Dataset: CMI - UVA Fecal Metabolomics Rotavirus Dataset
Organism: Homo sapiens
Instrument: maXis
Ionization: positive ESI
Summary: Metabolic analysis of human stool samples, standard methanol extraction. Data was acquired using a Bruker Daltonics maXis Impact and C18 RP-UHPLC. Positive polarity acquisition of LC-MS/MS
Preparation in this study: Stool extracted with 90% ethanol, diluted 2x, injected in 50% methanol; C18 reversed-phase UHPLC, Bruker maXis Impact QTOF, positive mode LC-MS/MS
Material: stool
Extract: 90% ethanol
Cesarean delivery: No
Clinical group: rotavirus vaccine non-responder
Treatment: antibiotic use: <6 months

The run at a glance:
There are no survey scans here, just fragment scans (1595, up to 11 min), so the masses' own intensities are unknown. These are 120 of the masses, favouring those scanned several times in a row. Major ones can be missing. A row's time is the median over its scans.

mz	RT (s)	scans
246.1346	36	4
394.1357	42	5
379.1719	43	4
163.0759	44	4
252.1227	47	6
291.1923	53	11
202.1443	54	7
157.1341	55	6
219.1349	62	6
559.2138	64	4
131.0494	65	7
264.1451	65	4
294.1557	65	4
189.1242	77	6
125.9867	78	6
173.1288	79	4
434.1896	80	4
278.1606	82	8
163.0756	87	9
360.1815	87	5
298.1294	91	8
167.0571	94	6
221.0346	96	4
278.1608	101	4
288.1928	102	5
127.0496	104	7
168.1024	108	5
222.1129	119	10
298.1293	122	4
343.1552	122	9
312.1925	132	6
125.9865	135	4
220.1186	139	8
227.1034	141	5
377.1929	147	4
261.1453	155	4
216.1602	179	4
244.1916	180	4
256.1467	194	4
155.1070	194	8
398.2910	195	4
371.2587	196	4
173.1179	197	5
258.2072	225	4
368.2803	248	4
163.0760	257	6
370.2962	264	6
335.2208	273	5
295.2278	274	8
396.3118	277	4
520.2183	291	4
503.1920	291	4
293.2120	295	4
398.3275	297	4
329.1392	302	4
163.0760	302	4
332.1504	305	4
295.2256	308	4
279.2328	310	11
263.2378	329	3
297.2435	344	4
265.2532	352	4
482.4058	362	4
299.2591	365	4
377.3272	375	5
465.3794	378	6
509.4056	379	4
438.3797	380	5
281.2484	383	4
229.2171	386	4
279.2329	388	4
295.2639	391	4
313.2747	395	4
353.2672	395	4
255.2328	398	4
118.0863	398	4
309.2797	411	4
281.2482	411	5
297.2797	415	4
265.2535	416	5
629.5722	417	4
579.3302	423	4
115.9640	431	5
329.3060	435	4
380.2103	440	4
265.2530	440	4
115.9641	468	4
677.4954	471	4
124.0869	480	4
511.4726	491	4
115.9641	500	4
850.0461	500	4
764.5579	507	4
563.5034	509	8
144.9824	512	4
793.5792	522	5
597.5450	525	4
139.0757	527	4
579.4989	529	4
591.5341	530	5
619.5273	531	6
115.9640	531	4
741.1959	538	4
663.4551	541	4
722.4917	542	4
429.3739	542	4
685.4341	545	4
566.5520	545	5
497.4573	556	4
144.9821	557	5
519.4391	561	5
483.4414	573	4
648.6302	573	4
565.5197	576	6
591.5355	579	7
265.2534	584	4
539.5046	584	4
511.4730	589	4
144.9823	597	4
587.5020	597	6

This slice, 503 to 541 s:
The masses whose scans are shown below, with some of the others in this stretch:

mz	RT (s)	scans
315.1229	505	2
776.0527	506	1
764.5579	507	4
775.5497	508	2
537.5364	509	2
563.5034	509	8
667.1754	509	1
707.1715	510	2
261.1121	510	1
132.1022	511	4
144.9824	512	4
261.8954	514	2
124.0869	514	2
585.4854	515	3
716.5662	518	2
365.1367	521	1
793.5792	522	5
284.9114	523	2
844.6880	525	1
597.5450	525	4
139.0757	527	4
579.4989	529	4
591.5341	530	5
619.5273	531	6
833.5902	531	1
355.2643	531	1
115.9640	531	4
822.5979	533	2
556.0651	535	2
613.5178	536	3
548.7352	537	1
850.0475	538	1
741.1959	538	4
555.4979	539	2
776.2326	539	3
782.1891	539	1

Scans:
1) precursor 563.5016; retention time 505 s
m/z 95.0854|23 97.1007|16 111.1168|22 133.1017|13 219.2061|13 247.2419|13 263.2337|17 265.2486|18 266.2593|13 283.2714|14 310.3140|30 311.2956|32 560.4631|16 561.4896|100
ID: Fragments with one fitting formula: 133.1017 C10H13+, 111.1168 C8H15+, 97.1007 C7H13+, 95.0854 C7H11+.

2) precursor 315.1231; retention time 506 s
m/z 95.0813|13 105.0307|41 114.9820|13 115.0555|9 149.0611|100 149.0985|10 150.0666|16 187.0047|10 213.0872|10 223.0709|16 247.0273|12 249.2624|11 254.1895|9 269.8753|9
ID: Best ion formula, uncertain: C18H19O5+.

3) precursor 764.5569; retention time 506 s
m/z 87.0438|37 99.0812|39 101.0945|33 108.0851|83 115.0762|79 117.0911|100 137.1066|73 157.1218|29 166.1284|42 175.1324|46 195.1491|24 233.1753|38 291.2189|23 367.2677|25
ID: Fragments with one fitting formula: 117.0911 C6H13O2+, 115.0762 C6H11O2+, 99.0812 C6H11O+, 87.0438 C4H7O2+.

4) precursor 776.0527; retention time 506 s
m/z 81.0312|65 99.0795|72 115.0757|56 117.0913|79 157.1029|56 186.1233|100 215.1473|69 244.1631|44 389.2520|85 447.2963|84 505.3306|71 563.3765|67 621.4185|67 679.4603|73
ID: Fragments with one fitting formula: 117.0913 C6H13O2+, 115.0757 C6H11O2+.

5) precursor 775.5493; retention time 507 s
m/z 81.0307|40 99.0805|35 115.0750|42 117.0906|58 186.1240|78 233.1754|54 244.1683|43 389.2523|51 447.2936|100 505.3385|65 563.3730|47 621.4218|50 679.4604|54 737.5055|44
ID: Fragments with one fitting formula: 99.0805 C6H11O+.

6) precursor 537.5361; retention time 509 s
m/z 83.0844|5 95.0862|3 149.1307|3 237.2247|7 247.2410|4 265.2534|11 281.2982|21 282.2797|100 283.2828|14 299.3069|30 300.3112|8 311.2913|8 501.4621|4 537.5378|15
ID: Tentatively N-[2-(hexadecanoylamino)ethyl]hexadecanamide, CCCCCCCCCCCCCCCC(=O)NCCNC(=O)CCCCCCCCCCCCCCC or a related isomer (C34H68N2O2, [M+H]+). A better scan would help confirm this.
Assigned peaks: 537.5378 C34H69N2O2+ (precursor); 299.3069 C18H39N2O+; 282.2797 C18H36NO+; 265.2534 C18H33O+

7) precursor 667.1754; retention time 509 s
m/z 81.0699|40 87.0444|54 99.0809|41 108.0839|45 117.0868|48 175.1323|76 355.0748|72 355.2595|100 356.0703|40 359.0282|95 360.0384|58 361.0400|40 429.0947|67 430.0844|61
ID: Reads as siloxane background ion. A better scan would help confirm this.

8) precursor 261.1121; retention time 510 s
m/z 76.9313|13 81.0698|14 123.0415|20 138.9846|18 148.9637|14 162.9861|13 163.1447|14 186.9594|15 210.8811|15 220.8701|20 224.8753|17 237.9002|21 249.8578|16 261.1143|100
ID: Fragments with one fitting formula: 163.1447 C7H19N2O2+, 81.0698 C6H9+.

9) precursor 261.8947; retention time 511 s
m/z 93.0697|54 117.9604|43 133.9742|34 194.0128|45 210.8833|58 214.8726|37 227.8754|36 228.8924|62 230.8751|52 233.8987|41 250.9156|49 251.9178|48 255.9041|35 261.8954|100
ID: Reads as inorganic or metal-containing ion.

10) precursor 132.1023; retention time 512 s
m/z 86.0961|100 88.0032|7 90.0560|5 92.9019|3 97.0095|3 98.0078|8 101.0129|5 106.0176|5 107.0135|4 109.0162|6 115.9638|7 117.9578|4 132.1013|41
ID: Tentatively Leucine, CC(C)CC(N)C(=O)O or a related isomer (C6H13NO2, [M+H]+). Likely class: Carboxylic acids and derivatives.
Assigned peaks: 132.1013 C6H14NO2+ (precursor); 90.0560 C3H8NO2+ loss of C3H6; 86.0961 C5H12N+ loss of CH2O2

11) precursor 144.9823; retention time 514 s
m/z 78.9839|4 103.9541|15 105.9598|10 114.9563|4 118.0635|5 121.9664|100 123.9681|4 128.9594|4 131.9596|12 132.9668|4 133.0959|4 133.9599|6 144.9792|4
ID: Reads as inorganic or metal-containing ion.

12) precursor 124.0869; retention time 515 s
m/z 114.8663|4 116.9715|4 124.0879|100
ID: Composition C6H10N3+; not identified further. A better scan would help confirm this.

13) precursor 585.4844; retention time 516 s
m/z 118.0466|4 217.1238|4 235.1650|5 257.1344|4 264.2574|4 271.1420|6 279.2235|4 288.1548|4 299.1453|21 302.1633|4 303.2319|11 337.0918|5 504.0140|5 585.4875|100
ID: Not annotated.

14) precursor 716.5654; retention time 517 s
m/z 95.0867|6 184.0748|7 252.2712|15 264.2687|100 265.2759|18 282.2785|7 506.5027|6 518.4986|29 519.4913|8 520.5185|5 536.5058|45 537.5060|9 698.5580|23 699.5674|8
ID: A weak lead: HexCer 34:1;O3, C40H77NO9, [M+H]+.
Assigned peaks: 698.5580 C40H76NO8+ loss of H2O; 537.5060 C38H65O+; 536.5058 C34H66NO3+; 519.4913 C38H63+; 282.2785 C18H36NO+; 264.2687 C18H34N+

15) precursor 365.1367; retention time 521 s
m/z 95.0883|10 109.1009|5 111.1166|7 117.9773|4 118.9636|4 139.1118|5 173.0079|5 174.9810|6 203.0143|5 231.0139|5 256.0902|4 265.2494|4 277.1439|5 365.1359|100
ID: Best ion formula, uncertain: C20H22NaO5+. A better scan would help confirm this.

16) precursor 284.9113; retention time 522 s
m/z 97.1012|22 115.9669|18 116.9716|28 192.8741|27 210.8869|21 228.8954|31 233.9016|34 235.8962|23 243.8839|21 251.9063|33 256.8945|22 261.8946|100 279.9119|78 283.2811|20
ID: Reads as inorganic or metal-containing ion.

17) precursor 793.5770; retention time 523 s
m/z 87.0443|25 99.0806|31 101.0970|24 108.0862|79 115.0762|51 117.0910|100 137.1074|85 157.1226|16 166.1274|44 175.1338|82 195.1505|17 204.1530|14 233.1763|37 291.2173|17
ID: Fragments with one fitting formula: 157.1226 C9H17O2+, 137.1074 C8H13N2+, 117.0910 C6H13O2+, 115.0762 C6H11O2+, 99.0806 C6H11O+, 87.0443 C4H7O2+.

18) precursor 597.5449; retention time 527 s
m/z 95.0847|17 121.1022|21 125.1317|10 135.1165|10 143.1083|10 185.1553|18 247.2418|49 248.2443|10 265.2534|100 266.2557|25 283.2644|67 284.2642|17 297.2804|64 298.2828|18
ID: Best ion formula, uncertain: C37H73O5+. A better scan would help confirm this.
Assigned peaks: 297.2804 C19H37O2+; 283.2644 C18H35O2+; 265.2534 C18H33O+; 247.2418 C18H31+; 135.1165 C10H15+; 125.1317 C9H17+; 121.1022 C9H13+; 95.0847 C7H11+
Candidates for C37H72O5 [M+H]+, with the chance of each: 25% (18-methoxy-18-oxooctadecan-7-yl) 12-hydroxyoctadecanoate, CCCCCCC(O)CCCCCCCCCCC(=O)OC(CCCCCC)CCCCCCCCCCC(=O)OC; 3% 12-(12-methoxyoctadecanoyloxy)octadecanoic acid, CCCCCCC(CCCCCCCCCCC(=O)OC(CCCCCC)CCCCCCCCCCC(=O)O)OC; 72% none of these

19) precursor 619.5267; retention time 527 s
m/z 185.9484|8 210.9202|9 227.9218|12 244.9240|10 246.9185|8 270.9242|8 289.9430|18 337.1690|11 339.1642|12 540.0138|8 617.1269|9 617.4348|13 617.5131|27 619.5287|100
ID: Best ion formula, uncertain: C37H72NaO5+. Another ion of the same compound would help confirm this.

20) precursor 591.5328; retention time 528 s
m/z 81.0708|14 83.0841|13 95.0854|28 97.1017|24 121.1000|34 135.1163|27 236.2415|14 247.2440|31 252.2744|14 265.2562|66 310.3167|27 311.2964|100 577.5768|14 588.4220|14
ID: Fragments with one fitting formula: 135.1163 C10H15+, 97.1017 C7H13+, 95.0854 C7H11+.

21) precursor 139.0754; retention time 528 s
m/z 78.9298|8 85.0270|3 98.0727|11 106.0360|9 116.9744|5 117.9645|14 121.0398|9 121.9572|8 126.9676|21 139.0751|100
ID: Best ion formula, uncertain: C8H11O2+.

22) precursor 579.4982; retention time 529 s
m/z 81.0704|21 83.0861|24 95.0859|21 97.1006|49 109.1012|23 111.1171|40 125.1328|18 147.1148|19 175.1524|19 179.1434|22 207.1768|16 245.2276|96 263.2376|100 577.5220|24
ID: Best ion formula, uncertain: C36H67O5+.
Assigned peaks: 263.2376 C18H31O+; 245.2276 C18H29+; 179.1434 C12H19O+; 125.1328 C9H17+; 111.1171 C8H15+; 109.1012 C8H13+; 97.1006 C7H13+; 95.0859 C7H11+; 83.0861 C6H11+; 81.0704 C6H9+
Candidates for C36H66O5 [M+H]+, with the chance of each: 16% CCCCCCC(O)CC=CCCCCCCCC(=O)OC(CC=CCCCCCCCC(=O)O)CCCCCC; 7% CCCCCCC(O)CC=CCCCCCCCC(=O)OC(=O)CCCCCCCC=CCC(O)CCCCCC; 5% CCCCCCC(CC=CCCCCCCCC(=O)O)OC(CC=CCCCCCCCC(=O)O)CCCCCC; 3% 10-[(Z)-10-hydroxyoctadec-12-enoyl]oxyoctadec-12-enoic acid, CCCCCC=CCC(O)CCCCCCCCC(=O)OC(CC=CCCCCC)CCCCCCCCC(=O)O; 69% none of these

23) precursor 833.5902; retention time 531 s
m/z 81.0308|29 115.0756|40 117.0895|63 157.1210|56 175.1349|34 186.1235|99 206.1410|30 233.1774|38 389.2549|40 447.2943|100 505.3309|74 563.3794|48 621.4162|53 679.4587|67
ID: Fragments with one fitting formula: 115.0756 C6H11O2+.

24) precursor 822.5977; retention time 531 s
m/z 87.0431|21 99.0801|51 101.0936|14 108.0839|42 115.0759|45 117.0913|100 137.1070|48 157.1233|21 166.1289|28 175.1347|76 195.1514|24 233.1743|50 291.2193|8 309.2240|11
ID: Fragments with one fitting formula: 137.1070 C8H13N2+, 117.0913 C6H13O2+, 115.0759 C6H11O2+.

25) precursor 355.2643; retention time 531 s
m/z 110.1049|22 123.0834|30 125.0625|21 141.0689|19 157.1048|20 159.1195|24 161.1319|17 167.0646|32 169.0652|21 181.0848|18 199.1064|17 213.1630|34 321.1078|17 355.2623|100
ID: Best ion formula, uncertain: C24H35O2+. Much of the strong signal is not assigned to this ion.

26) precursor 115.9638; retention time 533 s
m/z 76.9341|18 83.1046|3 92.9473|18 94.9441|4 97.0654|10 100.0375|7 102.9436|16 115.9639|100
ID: Reads as inorganic or metal-containing ion.

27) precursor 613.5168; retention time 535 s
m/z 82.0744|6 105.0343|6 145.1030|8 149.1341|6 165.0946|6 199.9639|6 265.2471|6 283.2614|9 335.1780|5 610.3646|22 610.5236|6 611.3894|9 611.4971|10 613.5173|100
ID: Best ion formula, uncertain: C38H70NaO4+. Another ion of the same compound would help confirm this.

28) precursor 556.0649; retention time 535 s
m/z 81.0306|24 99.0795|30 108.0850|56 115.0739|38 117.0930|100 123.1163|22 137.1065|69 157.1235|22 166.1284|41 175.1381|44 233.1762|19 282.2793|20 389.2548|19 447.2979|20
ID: Fragments with one fitting formula: 123.1163 C9H15+.

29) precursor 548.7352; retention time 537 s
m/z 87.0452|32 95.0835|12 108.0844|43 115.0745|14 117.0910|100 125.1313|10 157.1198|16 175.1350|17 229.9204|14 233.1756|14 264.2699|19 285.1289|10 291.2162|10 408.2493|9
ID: Fragments with one fitting formula: 117.0910 C6H13O2+.

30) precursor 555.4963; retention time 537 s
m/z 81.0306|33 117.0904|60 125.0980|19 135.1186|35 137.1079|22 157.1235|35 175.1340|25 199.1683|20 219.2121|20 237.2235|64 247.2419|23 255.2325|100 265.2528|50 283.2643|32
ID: Fragments with one fitting formula: 137.1079 C8H13N2+.

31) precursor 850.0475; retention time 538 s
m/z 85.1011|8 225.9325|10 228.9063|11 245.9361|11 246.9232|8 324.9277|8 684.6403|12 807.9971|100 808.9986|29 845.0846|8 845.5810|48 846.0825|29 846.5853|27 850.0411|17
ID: Precursor loses C3H6 to 807.9971. Fragments with one fitting formula: 85.1011 C6H13+.

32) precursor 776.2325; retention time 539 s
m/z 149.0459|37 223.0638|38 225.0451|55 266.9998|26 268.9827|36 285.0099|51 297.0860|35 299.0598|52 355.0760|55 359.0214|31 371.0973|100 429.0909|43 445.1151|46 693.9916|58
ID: Fragments with one fitting formula: 149.0459 C6H5N4O+.

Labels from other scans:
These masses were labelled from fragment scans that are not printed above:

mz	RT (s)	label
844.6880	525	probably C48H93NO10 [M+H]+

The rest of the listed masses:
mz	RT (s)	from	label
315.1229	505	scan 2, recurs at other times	tentatively C18H19O5+ (perhaps background, or a peak's tail)
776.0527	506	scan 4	no label
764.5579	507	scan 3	no label
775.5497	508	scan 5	no label
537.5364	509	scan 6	tentatively N-[2-(hexadecanoylamino)ethyl]hexadecanamide or an isomer, C34H68N2O2 [M+H]+, usually a lab contaminant
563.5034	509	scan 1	no label
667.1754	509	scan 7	probably a siloxane background ion
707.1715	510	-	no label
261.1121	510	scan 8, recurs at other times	no label (perhaps background, or a peak's tail)
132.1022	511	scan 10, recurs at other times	tentatively Leucine or an isomer, C6H13NO2 [M+H]+ (perhaps background, or a peak's tail)
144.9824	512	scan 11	probably an inorganic or metal-containing ion
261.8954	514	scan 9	probably an inorganic or metal-containing ion
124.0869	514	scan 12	probably C6H10N3+
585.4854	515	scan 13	no label
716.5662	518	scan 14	tentatively HexCer 34:1;O3, C40H77NO9 [M+H]+
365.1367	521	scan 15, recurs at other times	tentatively C20H22NaO5+ (perhaps background, or a peak's tail)
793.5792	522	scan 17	no label
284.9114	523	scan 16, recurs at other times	probably an inorganic or metal-containing ion (perhaps background, or a peak's tail)
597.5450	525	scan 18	tentatively C37H73O5+
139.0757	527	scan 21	tentatively C8H11O2+
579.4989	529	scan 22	tentatively C36H67O5+
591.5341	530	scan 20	no label
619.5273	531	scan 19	tentatively C37H72NaO5+
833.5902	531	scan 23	no label
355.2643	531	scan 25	tentatively C24H35O2+ (the spectrum may be mixed)
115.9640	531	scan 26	probably an inorganic or metal-containing ion
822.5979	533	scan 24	no label
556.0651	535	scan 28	no label
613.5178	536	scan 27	tentatively C38H70NaO4+
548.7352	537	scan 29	no label
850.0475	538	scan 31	no label
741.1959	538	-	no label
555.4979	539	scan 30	no label
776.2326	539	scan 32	no label
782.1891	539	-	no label